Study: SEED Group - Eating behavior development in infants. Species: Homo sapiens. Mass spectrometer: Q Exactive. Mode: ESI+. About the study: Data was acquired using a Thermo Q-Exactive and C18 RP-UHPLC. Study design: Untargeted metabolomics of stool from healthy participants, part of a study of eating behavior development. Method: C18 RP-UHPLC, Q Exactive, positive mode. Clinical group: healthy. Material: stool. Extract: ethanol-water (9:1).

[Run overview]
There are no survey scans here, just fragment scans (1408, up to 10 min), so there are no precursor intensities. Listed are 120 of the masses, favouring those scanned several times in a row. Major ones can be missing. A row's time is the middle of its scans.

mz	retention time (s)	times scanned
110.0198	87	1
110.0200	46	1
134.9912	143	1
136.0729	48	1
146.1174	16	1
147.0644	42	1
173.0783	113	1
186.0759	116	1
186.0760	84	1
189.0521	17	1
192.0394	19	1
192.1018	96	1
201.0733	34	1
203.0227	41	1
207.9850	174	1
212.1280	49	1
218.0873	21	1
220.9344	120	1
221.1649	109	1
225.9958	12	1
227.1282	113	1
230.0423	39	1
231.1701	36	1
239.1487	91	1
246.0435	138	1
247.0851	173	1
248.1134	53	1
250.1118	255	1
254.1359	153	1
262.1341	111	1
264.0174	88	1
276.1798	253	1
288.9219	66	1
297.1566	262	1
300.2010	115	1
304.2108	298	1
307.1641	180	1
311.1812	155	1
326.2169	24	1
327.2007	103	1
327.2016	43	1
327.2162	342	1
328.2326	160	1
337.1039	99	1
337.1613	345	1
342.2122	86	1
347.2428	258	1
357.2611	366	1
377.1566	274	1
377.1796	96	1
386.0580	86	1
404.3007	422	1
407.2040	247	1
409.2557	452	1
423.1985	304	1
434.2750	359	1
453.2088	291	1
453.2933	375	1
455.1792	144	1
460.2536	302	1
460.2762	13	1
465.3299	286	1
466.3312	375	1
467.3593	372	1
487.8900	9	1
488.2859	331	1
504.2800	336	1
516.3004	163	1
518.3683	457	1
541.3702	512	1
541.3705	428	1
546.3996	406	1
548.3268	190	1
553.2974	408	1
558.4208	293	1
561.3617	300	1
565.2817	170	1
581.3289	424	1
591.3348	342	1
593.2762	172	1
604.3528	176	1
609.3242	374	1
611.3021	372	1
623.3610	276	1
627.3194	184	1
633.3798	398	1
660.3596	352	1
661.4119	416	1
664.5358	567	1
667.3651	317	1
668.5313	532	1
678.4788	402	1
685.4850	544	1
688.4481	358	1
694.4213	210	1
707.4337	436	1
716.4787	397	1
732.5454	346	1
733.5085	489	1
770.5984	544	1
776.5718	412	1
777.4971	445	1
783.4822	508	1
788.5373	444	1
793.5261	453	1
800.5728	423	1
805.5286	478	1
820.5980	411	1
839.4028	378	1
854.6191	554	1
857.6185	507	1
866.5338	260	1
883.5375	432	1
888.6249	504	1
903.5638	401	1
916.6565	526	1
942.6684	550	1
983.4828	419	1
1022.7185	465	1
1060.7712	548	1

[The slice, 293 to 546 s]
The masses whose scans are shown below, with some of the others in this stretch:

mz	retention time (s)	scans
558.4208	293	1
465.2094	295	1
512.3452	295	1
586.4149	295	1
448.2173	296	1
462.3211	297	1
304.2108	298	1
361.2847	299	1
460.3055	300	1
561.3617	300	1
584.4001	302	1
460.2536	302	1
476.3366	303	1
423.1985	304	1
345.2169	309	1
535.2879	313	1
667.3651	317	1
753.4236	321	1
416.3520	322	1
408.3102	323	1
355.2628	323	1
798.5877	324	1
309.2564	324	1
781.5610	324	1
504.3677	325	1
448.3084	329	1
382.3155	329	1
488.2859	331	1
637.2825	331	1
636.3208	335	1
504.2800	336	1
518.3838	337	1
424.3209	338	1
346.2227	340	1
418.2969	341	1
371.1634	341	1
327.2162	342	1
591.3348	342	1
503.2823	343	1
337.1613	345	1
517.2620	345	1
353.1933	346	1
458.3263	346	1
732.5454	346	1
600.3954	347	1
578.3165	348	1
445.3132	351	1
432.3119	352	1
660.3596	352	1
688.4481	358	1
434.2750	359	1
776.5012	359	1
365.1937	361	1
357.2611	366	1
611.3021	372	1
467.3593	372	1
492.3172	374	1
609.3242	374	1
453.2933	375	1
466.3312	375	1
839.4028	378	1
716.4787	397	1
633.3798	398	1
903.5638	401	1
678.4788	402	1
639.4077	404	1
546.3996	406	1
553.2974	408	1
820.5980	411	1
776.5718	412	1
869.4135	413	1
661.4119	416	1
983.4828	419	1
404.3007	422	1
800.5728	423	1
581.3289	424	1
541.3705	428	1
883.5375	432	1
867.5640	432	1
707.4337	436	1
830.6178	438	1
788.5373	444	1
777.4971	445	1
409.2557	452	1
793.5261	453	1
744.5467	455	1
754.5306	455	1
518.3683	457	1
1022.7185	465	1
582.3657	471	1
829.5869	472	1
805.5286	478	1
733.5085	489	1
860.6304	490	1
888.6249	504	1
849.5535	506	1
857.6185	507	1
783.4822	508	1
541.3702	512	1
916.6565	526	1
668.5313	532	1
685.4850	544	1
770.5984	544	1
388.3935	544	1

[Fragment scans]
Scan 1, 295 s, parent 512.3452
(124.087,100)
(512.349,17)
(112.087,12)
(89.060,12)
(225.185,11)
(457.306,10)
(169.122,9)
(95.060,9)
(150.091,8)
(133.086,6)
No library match. Formula: undetermined. Fragments with one fitting formula: 169.122 C10H17O2+, 150.091 C9H12NO+, 124.087 C6H10N3+, 112.087 C5H10N3+, 95.060 C5H7N2+, 89.060 C4H9O2+.

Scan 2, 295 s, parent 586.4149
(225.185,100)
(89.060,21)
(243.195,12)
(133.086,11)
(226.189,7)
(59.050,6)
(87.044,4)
Likely formula C28H56O11 ([M+NH4]+, ion C28H60NO11+). (p = 0.99). Likely class: Fatty Acyls.
Assigned peaks: m/z 59.050 C3H7O+; m/z 87.044 C4H7O2+; m/z 89.060 C4H9O2+; m/z 225.185 C14H25O2+; m/z 243.195 C14H27O3+

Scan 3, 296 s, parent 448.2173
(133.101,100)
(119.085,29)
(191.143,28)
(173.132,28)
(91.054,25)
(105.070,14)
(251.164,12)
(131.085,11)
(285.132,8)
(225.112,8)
Tentative composition C20H34NO10+. (p = 0.81).
Assigned peaks: m/z 91.054 C7H7+; m/z 105.070 C8H9+; m/z 119.085 C9H11+; m/z 131.085 C10H11+; m/z 173.132 C13H17+; m/z 191.143 C13H19O+; m/z 225.112 C12H17O4+; m/z 251.164 C15H23O3+; m/z 285.132 C14H21O6+

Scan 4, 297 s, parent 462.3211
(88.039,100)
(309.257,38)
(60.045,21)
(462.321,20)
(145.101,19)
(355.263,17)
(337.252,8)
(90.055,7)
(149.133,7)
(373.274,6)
The ion is C27H44NO5+. (p = 1.00). Likely class: Steroids and steroid derivatives.
Assigned peaks: m/z 60.045 C2H6NO+; m/z 88.039 C3H6NO2+; m/z 90.055 C3H8NO2+; m/z 145.101 C11H13+; m/z 149.133 C11H17+; m/z 309.257 C23H33+; m/z 337.252 C24H33O+; m/z 355.263 C24H35O2+; m/z 373.274 C24H37O3+ (loss of C3H7NO2); m/z 462.321 C27H44NO5+ precursor

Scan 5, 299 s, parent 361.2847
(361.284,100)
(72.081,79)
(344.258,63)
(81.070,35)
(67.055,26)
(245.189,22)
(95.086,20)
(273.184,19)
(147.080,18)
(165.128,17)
The ion is C22H37N2O2+. (p = 0.99).
Assigned peaks: m/z 67.055 C5H7+; m/z 72.081 C4H10N+; m/z 81.070 C6H9+; m/z 95.086 C7H11+; m/z 147.080 C10H11O+; m/z 165.128 C11H17O+; m/z 245.189 C17H25O+; m/z 273.184 C18H25O2+ (loss of C4H12N2); m/z 344.258 C22H34NO2+ (loss of NH3); m/z 361.284 C22H37N2O2+ precursor

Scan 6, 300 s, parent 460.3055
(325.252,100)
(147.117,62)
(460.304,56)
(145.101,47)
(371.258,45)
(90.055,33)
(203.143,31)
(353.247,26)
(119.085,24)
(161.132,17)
The ion is C27H42NO5+. (p = 0.99). Likely class: Steroids and steroid derivatives.
Assigned peaks: m/z 90.055 C3H8NO2+; m/z 119.085 C9H11+; m/z 145.101 C11H13+; m/z 147.117 C11H15+; m/z 161.132 C12H17+; m/z 203.143 C14H19O+; m/z 325.252 C23H33O+; m/z 353.247 C24H33O2+; m/z 371.258 C24H35O3+ (loss of C3H7NO2); m/z 460.304 C27H42NO5+ precursor

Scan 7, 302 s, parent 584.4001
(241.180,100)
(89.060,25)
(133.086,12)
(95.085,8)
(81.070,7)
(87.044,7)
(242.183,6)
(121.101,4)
Likely formula C28H54O11 ([M+NH4]+, ion C28H58NO11+). (p = 0.97).
Assigned peaks: m/z 81.070 C6H9+; m/z 87.044 C4H7O2+; m/z 89.060 C4H9O2+; m/z 95.085 C7H11+; m/z 121.101 C9H13+; m/z 241.180 C14H25O3+

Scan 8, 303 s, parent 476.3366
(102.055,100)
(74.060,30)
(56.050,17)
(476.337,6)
Tentative composition C28H46NO5+. (p = 0.83). Likely class: Steroids and steroid derivatives.
Assigned peaks: m/z 56.050 C3H6N+; m/z 74.060 C3H8NO+; m/z 102.055 C4H8NO2+; m/z 476.337 C28H46NO5+ precursor

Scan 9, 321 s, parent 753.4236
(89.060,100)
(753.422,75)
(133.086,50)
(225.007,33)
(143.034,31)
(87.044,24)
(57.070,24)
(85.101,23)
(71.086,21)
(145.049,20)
Likely formula C34H66O16 ([M+Na]+, ion C34H66NaO16+). (p = 0.92). Likely class: Carboxylic acids and derivatives. Another ion of the same compound would help confirm this.
Assigned peaks: m/z 57.070 C4H9+; m/z 71.086 C5H11+; m/z 85.101 C6H13+; m/z 87.044 C4H7O2+; m/z 89.060 C4H9O2+; m/z 143.034 C6H7O4+; m/z 145.049 C6H9O4+; m/z 753.422 C34H66NaO16+ precursor

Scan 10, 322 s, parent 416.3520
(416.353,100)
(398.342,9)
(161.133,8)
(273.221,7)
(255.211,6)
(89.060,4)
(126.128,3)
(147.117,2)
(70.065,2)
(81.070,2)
Tentative: Tomatidine (C27H45NO2, [M+H]+), CC1CCC2(NC1)OC1CC3C4CCC5CC(O)CCC5(C)C4CCC3(C)C1C2C, or a close isomer. (Steroids and steroid derivatives).
Assigned peaks: m/z 70.065 C4H8N+; m/z 81.070 C6H9+; m/z 126.128 C8H16N+; m/z 147.117 C11H15+; m/z 161.133 C12H17+; m/z 255.211 C19H27+; m/z 273.221 C19H29O+; m/z 398.342 C27H44NO+ (loss of H2O); m/z 416.353 C27H46NO2+ precursor

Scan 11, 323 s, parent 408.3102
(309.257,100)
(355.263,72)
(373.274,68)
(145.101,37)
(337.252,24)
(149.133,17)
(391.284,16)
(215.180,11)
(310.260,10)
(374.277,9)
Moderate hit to 12-Ketolithocholic acid, CC(CCC(=O)O)C1CCC2C3CCC4CC(O)CCC4(C)C3CC(=O)C12C; C24H38O4 as [M+NH4]+. The formula is firmer than the structure. Belongs to Lipids and lipid-like molecules / Steroids and steroid derivatives.
Assigned peaks: m/z 145.101 C11H13+; m/z 149.133 C11H17+; m/z 215.180 C16H23+; m/z 309.257 C23H33+; m/z 337.252 C24H33O+; m/z 355.263 C24H35O2+ (loss of 2 H2O + NH3); m/z 373.274 C24H37O3+ (loss of H2O + NH3); m/z 391.284 C24H39O4+ (loss of NH3)

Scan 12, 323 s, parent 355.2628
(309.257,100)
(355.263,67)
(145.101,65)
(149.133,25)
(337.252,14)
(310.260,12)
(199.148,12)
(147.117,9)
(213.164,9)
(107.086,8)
Elutes with scan 11, and the two masses fit one molecule, C24H38O4, as [M+NH4]+ there and [M+H-2H2O]+ here. The ion is then C24H35O2+.
Assigned peaks: m/z 107.086 C8H11+; m/z 145.101 C11H13+; m/z 147.117 C11H15+; m/z 149.133 C11H17+; m/z 199.148 C15H19+; m/z 213.164 C16H21+; m/z 309.257 C23H33+ (loss of CH2O2); m/z 337.252 C24H33O+ (loss of H2O); m/z 355.263 C24H35O2+ precursor

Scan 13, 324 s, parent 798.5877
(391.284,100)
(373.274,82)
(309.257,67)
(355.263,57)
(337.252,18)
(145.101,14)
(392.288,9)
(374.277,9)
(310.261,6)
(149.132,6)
Elutes with scan 11, and together they fit one molecule, C24H38O4, as [M+NH4]+ there and [2M+NH4]+ here. [2M+NH4]+ of C24H38O4; probably 12-Ketolithocholic acid, CC(CCC(=O)O)C1CCC2C3CCC4CC(O)CCC4(C)C3CC(=O)C12C or a near isomer. (p = 0.75). Likely class: Steroids and steroid derivatives. Another ion of the same compound would help confirm this.
Assigned peaks: m/z 145.101 C11H13+; m/z 149.132 C11H17+; m/z 309.257 C23H33+; m/z 337.252 C24H33O+; m/z 355.263 C24H35O2+; m/z 373.274 C24H37O3+; m/z 391.284 C24H39O4+

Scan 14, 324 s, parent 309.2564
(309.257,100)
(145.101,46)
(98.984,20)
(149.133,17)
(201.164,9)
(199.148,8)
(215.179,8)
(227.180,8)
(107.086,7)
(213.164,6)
The ion is C23H33+. Possibly formed in the source. (p = 0.98).
Assigned peaks: m/z 107.086 C8H11+; m/z 145.101 C11H13+; m/z 149.133 C11H17+; m/z 199.148 C15H19+; m/z 201.164 C15H21+; m/z 213.164 C16H21+ (loss of C7H12); m/z 215.179 C16H23+ (loss of C7H10); m/z 227.180 C17H23+ (loss of C6H10); m/z 309.257 C23H33+ precursor

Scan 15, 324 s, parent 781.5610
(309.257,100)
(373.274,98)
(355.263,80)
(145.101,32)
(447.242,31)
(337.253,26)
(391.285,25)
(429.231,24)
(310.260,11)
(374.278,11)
Appears at about the same time as scan 13, and the two masses fit one molecule, C24H38O4, as [2M+NH4]+ there and [2M+H]+ here. So this ion is probably C48H77O8+.
Assigned peaks: m/z 145.101 C11H13+; m/z 309.257 C23H33+; m/z 337.253 C24H33O+; m/z 355.263 C24H35O2+; m/z 373.274 C24H37O3+; m/z 391.285 C24H39O4+

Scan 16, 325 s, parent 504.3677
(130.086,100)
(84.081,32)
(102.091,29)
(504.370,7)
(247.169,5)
Tentative composition C30H50NO5+. (p = 0.85).
Assigned peaks: m/z 84.081 C5H10N+; m/z 102.091 C5H12NO+; m/z 130.086 C6H12NO2+; m/z 247.169 C16H23O2+; m/z 504.370 C30H50NO5+ precursor

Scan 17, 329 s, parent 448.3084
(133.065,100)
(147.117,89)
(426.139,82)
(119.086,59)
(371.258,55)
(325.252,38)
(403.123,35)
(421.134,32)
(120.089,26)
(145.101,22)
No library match. Formula: undetermined. Fragments with one fitting formula: 147.117 C11H15+, 145.101 C11H13+, 119.086 C9H11+.

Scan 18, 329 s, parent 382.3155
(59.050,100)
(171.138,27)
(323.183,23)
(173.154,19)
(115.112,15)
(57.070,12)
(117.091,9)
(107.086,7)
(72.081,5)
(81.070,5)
Likely formula C19H40O6 ([M+NH4]+, ion C19H44NO6+). (p = 0.92). Likely class: Organooxygen compounds.
Assigned peaks: m/z 57.070 C4H9+; m/z 59.050 C3H7O+; m/z 81.070 C6H9+; m/z 107.086 C8H11+; m/z 115.112 C7H15O+; m/z 117.091 C6H13O2+; m/z 171.138 C10H19O2+; m/z 173.154 C10H21O2+
Chance of each structure for C19H40O6 [M+NH4]+: 20% 5,8,11,14-tetramethyl-4,7,10,13,16-pentaoxaicosan-2-ol, CCCCOCC(C)OCC(C)OCC(C)OCC(C)OCC(C)O; 10% CCCCOC(C)COC(C)COC(C)COC(C)COC(C)CO; 6% CC(C)COC(C)COC(C)COC(C)COC(C)COC(C)CO; 64% something else

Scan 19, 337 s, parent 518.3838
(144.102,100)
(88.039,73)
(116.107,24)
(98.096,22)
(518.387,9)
Tentative composition C31H52NO5+. (p = 0.51).
Assigned peaks: m/z 88.039 C3H6NO2+; m/z 98.096 C6H12N+; m/z 116.107 C6H14NO+; m/z 144.102 C7H14NO2+; m/z 518.387 C31H52NO5+ precursor

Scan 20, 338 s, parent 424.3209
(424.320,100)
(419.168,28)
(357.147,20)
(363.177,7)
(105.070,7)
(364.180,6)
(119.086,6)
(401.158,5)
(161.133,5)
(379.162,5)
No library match. Formula: undetermined. Fragments with one fitting formula: 119.086 C9H11+, 105.070 C8H9+.

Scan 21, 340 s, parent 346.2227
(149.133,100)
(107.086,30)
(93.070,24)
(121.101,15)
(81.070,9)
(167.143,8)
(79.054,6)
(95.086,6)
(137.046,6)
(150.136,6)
Likely formula C17H28O6 ([M+NH4]+, ion C17H32NO6+). (p = 0.99).
Assigned peaks: m/z 79.054 C6H7+; m/z 81.070 C6H9+; m/z 93.070 C7H9+; m/z 95.086 C7H11+; m/z 107.086 C8H11+; m/z 121.101 C9H13+; m/z 149.133 C11H17+; m/z 167.143 C11H19O+

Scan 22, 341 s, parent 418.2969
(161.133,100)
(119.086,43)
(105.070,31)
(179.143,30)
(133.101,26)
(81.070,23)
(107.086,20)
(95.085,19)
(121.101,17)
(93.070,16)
Likely formula C25H36O4 ([M+NH4]+, ion C25H40NO4+). (p = 0.96).
Assigned peaks: m/z 81.070 C6H9+; m/z 93.070 C7H9+; m/z 95.085 C7H11+; m/z 105.070 C8H9+; m/z 107.086 C8H11+; m/z 119.086 C9H11+; m/z 121.101 C9H13+; m/z 161.133 C12H17+; m/z 179.143 C12H19O+

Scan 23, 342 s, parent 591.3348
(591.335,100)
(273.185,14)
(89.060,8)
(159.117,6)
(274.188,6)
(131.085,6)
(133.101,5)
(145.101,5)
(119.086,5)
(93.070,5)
Likely formula C27H52O12 ([M+Na]+, ion C27H52NaO12+). (p = 0.90). Likely class: Carboxylic acids and derivatives. Another ion of the same compound would help confirm this.
Assigned peaks: m/z 89.060 C4H9O2+; m/z 93.070 C7H9+; m/z 119.086 C9H11+; m/z 131.085 C10H11+; m/z 145.101 C11H13+; m/z 159.117 C12H15+; m/z 273.185 C18H25O2+; m/z 591.335 C27H52NaO12+ precursor

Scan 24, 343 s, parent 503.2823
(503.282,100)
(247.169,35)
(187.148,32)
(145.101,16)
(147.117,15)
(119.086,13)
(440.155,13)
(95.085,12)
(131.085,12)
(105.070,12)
Likely formula C23H44O10 ([M+Na]+, ion C23H44NaO10+). (p = 0.90). Likely class: Carboxylic acids and derivatives. Another ion of the same compound would help confirm this.
Assigned peaks: m/z 95.085 C7H11+; m/z 105.070 C8H9+; m/z 119.086 C9H11+; m/z 131.085 C10H11+; m/z 145.101 C11H13+; m/z 147.117 C11H15+; m/z 187.148 C14H19+; m/z 247.169 C16H23O2+; m/z 503.282 C23H44NaO10+ precursor

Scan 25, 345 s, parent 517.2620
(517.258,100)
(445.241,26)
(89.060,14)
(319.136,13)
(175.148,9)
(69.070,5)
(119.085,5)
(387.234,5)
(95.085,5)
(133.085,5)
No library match. Formula: undetermined. Fragments with one fitting formula: 89.060 C4H9O2+, 69.070 C5H9+.

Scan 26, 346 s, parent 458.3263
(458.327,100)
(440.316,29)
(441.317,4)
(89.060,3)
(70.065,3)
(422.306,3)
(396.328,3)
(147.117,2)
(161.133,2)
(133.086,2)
The ion is C28H44NO4+. (p = 0.99).
Assigned peaks: m/z 70.065 C4H8N+; m/z 147.117 C11H15+; m/z 161.133 C12H17+; m/z 422.306 C28H40NO2+ (loss of 2 H2O); m/z 440.316 C28H42NO3+ (loss of H2O); m/z 458.327 C28H44NO4+ precursor

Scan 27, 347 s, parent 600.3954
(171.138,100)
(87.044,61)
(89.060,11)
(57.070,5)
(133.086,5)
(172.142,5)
Likely formula C28H54O12 ([M+NH4]+, ion C28H58NO12+). (p = 0.93). Likely class: Fatty Acyls.
Assigned peaks: m/z 57.070 C4H9+; m/z 87.044 C4H7O2+; m/z 89.060 C4H9O2+; m/z 171.138 C10H19O2+
Chance of each structure for C28H54O12 [M+NH4]+: 10% CCCCCCCC(=O)OCCOCCOCCOCCOCCOCCOCCOCCOCCOC(C)=O; 9% CCCCCCCC(=O)OCCOCCOCCOCCOCCOCCOCCOCCOCCC(=O)OC; 5% CCCCC(CC)C(=O)OCCOCCOCCOCCOCCOCCOCCOCCOCCOC(C)=O; 76% something else

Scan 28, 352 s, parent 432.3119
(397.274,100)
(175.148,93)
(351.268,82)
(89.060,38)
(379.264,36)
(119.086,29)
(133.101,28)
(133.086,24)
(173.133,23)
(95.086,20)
Likely formula C26H38O4 ([M+NH4]+, ion C26H42NO4+). (p = 0.99).
Assigned peaks: m/z 95.086 C7H11+; m/z 119.086 C9H11+; m/z 173.133 C13H17+; m/z 175.148 C13H19+; m/z 351.268 C25H35O+; m/z 379.264 C26H35O2+ (loss of 2 H2O + NH3); m/z 397.274 C26H37O3+ (loss of H2O + NH3)

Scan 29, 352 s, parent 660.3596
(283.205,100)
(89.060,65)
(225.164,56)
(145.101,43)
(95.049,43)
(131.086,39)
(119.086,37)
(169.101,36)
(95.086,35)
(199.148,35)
Likely formula C32H50O13 ([M+NH4]+, ion C32H54NO13+). (p = 0.95). Likely class: Prenol lipids.
Assigned peaks: m/z 89.060 C4H9O2+; m/z 95.049 C6H7O+; m/z 95.086 C7H11+; m/z 119.086 C9H11+; m/z 131.086 C10H11+; m/z 145.101 C11H13+; m/z 169.101 C13H13+; m/z 199.148 C15H19+; m/z 225.164 C17H21+; m/z 283.205 C20H27O+

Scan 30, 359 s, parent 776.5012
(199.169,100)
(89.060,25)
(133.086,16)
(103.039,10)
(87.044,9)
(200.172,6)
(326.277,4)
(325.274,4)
Likely formula C36H70O16 ([M+NH4]+, ion C36H74NO16+). (p = 0.97). Likely class: Carboxylic acids and derivatives.
Assigned peaks: m/z 87.044 C4H7O2+; m/z 89.060 C4H9O2+; m/z 103.039 C4H7O3+; m/z 199.169 C12H23O2+; m/z 325.274 C20H37O3+
Chance of each structure for C36H70O16 [M+NH4]+: 45% CCCCCCCCCC(=O)OCCOCCOCCOCCOCCOCCOCCOCCOCCOCCOCCOCCOCC(=O)O; 5% CCCCCCCCCC(=O)OCCOC(=O)COCCOCCOCCOCCOCCOCCOCCOCCOCCOCCOCCO (in silico); 50% something else

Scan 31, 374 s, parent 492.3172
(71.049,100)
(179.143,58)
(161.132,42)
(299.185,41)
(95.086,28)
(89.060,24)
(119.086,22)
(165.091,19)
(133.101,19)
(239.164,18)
Likely formula C24H42O9 ([M+NH4]+, ion C24H46NO9+). This scan alone may not settle the call. (p = 0.85).
Assigned peaks: m/z 71.049 C4H7O+; m/z 89.060 C4H9O2+; m/z 95.086 C7H11+; m/z 119.086 C9H11+; m/z 161.132 C12H17+; m/z 165.091 C10H13O2+; m/z 179.143 C12H19O+; m/z 239.164 C14H23O3+; m/z 299.185 C16H27O5+

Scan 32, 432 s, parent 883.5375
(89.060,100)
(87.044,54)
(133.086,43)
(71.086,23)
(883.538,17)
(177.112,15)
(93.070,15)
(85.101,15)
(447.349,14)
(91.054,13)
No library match. Formula: undetermined. Fragments with one fitting formula: 93.070 C7H9+, 91.054 C7H7+, 89.060 C4H9O2+, 87.044 C4H7O2+, 85.101 C6H13+, 71.086 C5H11+.

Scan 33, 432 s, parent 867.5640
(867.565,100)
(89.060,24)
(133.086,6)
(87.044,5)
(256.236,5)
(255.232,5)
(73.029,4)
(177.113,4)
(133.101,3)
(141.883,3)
[M+Na]+ of C42H84O16; a weak lead is CCCCCCCCCCCCCC(=O)OCCOCCOCCOCCOCCOCCOCCOCCOCCOCCOCCOCCOCCOCCO or something close to it. Another ion of the same compound would help confirm this. (p = 0.56).
Assigned peaks: m/z 73.029 C3H5O2+; m/z 87.044 C4H7O2+; m/z 89.060 C4H9O2+; m/z 255.232 C16H31O2+; m/z 867.565 C42H84NaO16+ precursor

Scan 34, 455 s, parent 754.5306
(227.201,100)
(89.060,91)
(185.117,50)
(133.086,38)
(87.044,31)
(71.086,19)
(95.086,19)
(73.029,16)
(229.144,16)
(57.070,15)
Likely formula C38H72O13 ([M+NH4]+, ion C38H76NO13+). This scan alone may not settle the call. (p = 0.86).
Assigned peaks: m/z 57.070 C4H9+; m/z 71.086 C5H11+; m/z 73.029 C3H5O2+; m/z 87.044 C4H7O2+; m/z 89.060 C4H9O2+; m/z 95.086 C7H11+; m/z 185.117 C10H17O3+; m/z 227.201 C14H27O2+; m/z 229.144 C12H21O4+
Chance of each structure for C38H72O13 [M+NH4]+: 15% CCCCCCCCCCCC(=O)OCCOCCOCCOCCOCCOCCOCCOCCOC(=O)CCCCCCCCC(=O)O (in silico); 85% something else

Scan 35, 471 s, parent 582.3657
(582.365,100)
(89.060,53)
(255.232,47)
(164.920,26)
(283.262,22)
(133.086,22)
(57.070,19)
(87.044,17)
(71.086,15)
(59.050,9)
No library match. Formula: undetermined. Fragments with one fitting formula: 89.060 C4H9O2+, 87.044 C4H7O2+, 71.086 C5H11+, 59.050 C3H7O+, 57.070 C4H9+.

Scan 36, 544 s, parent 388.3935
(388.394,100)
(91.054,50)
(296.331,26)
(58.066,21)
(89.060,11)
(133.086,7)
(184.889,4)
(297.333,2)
[M]+ of C27H50N; a weak lead is N-Benzyldimethylstearyl ammonium, CCCCCCCCCCCCCCCCCC[N+](C)(C)Cc1ccccc1 or something close to it. (p = 0.63). Likely class: Benzene and substituted derivatives.
Assigned peaks: m/z 58.066 C3H8N+; m/z 91.054 C7H7+; m/z 296.331 C20H42N+ (loss of C7H8); m/z 388.394 C27H50N+ precursor

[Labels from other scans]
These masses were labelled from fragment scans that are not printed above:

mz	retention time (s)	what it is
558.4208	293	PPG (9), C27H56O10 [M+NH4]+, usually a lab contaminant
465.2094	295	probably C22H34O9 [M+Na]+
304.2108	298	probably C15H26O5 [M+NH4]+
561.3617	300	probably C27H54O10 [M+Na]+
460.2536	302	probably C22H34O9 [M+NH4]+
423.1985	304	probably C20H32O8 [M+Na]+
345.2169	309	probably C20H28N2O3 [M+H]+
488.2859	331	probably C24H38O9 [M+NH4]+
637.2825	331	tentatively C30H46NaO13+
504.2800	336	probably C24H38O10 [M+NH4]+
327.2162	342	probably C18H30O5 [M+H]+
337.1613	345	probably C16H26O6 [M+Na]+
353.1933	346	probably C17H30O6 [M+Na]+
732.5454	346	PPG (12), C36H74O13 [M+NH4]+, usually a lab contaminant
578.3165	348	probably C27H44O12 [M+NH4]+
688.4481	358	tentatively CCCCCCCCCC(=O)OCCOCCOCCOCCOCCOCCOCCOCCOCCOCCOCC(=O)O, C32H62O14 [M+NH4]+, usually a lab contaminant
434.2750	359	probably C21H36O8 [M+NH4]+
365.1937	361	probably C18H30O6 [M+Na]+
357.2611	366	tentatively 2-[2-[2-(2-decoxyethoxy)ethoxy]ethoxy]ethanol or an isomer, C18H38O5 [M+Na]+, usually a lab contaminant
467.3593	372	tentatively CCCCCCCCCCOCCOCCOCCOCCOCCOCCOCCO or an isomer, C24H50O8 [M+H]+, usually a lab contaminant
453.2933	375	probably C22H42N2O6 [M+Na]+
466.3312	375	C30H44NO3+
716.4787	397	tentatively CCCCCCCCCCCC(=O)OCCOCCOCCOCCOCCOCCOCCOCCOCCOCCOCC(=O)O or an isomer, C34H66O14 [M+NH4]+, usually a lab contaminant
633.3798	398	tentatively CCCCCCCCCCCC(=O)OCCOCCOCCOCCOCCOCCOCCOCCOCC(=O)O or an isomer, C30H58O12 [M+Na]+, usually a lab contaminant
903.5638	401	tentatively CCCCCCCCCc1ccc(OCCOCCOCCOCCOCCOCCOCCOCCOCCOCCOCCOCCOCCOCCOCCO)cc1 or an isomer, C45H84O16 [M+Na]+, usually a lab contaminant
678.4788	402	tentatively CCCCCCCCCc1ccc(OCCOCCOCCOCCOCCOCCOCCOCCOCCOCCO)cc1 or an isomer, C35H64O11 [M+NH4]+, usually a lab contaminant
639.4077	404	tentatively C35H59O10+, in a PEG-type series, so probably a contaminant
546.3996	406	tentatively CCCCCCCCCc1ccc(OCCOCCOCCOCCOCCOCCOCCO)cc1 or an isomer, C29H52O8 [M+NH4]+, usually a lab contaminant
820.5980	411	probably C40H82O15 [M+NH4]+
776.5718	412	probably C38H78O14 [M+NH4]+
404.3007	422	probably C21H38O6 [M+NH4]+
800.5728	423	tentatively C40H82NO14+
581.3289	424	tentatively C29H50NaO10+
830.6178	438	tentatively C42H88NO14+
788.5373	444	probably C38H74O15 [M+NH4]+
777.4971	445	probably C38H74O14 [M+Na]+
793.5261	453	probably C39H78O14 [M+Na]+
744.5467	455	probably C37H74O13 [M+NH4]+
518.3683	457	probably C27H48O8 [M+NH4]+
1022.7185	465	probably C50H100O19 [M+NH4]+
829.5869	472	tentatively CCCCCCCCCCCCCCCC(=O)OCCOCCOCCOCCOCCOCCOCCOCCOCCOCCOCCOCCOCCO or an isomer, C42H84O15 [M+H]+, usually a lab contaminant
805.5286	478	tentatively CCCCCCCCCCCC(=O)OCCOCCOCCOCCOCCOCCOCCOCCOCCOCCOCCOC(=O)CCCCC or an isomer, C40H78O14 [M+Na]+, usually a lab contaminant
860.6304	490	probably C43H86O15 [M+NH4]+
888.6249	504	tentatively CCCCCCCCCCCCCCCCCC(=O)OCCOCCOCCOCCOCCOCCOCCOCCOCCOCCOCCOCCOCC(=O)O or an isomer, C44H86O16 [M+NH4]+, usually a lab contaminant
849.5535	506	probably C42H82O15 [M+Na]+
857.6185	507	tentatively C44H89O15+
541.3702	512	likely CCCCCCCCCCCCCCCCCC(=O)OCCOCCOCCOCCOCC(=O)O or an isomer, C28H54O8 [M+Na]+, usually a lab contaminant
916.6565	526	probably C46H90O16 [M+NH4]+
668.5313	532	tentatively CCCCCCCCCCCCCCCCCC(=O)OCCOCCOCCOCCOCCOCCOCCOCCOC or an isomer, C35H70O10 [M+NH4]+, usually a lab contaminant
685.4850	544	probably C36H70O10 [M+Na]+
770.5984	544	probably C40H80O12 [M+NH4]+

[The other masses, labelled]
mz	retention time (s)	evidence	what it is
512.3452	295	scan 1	unknown
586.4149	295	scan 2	probably C28H56O11 [M+NH4]+
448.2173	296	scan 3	tentatively C20H34NO10+
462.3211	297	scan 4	C27H44NO5+
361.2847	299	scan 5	C22H37N2O2+
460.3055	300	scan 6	C27H42NO5+
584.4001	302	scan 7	probably C28H54O11 [M+NH4]+
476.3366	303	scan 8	tentatively C28H46NO5+
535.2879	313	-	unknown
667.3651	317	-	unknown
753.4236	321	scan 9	probably C34H66O16 [M+Na]+
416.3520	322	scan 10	tentatively Tomatidine or an isomer, C27H45NO2 [M+H]+
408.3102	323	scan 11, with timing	probably [M+NH4]+ of the molecule that gives 798.5877 (likely 12-Ketolithocholic acid or an isomer)
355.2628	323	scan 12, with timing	probably [M+H-2H2O]+ of the molecule that gives 798.5877 (likely 12-Ketolithocholic acid or an isomer)
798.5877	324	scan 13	likely 12-Ketolithocholic acid or an isomer, C24H38O4 [2M+NH4]+
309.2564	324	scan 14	probably C23H33+
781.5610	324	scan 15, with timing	probably [2M+H]+ of the molecule that gives 798.5877 (likely 12-Ketolithocholic acid or an isomer)
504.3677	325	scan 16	tentatively C30H50NO5+
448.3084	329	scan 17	unknown
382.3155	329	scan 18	probably C19H40O6 [M+NH4]+
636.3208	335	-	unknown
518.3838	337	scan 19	tentatively C31H52NO5+
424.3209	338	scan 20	unknown
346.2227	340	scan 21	probably C17H28O6 [M+NH4]+
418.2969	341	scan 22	probably C25H36O4 [M+NH4]+
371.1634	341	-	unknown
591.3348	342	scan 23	probably C27H52O12 [M+Na]+
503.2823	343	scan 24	probably C23H44O10 [M+Na]+
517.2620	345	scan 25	unknown
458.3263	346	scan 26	C28H44NO4+
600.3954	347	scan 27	probably C28H54O12 [M+NH4]+
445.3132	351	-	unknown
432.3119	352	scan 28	probably C26H38O4 [M+NH4]+
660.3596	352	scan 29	probably C32H50O13 [M+NH4]+
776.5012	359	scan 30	probably C36H70O16 [M+NH4]+
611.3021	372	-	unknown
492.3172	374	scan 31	probably C24H42O9 [M+NH4]+
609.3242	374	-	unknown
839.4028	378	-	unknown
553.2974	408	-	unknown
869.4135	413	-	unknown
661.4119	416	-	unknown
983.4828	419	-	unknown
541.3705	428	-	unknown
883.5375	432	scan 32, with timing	probably [M+K]+ of the molecule that gives 867.5640 (C42H84O16), usually a lab contaminant
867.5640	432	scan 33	tentatively CCCCCCCCCCCCCC(=O)OCCOCCOCCOCCOCCOCCOCCOCCOCCOCCOCCOCCOCCOCCO or an isomer, C42H84O16 [M+Na]+, usually a lab contaminant
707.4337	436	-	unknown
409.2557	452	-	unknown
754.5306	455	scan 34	probably C38H72O13 [M+NH4]+
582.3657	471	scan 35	unknown
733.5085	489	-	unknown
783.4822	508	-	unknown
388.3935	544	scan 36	tentatively N-Benzyldimethylstearyl ammonium or an isomer, C27H50N [M]+, usually a lab contaminant

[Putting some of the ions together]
- At 324 s, 4 masses probably come from one molecule, likely 12-Ketolithocholic acid or an isomer (C24H38O4): 798.5877 [2M+NH4]+, 408.3102 [M+NH4]+, 355.2628 [M+H-2H2O]+ and 781.5610 [2M+H]+.
- At 432 s, 2 masses probably come from one molecule, tentatively CCCCCCCCCCCCCC(=O)OCCOCCOCCOCCOCCOCCOCCOCCOCCOCCOCCOCCOCCOCCO or an isomer (C42H84O16), usually a lab contaminant: 867.5640 [M+Na]+ and 883.5375 [M+K]+.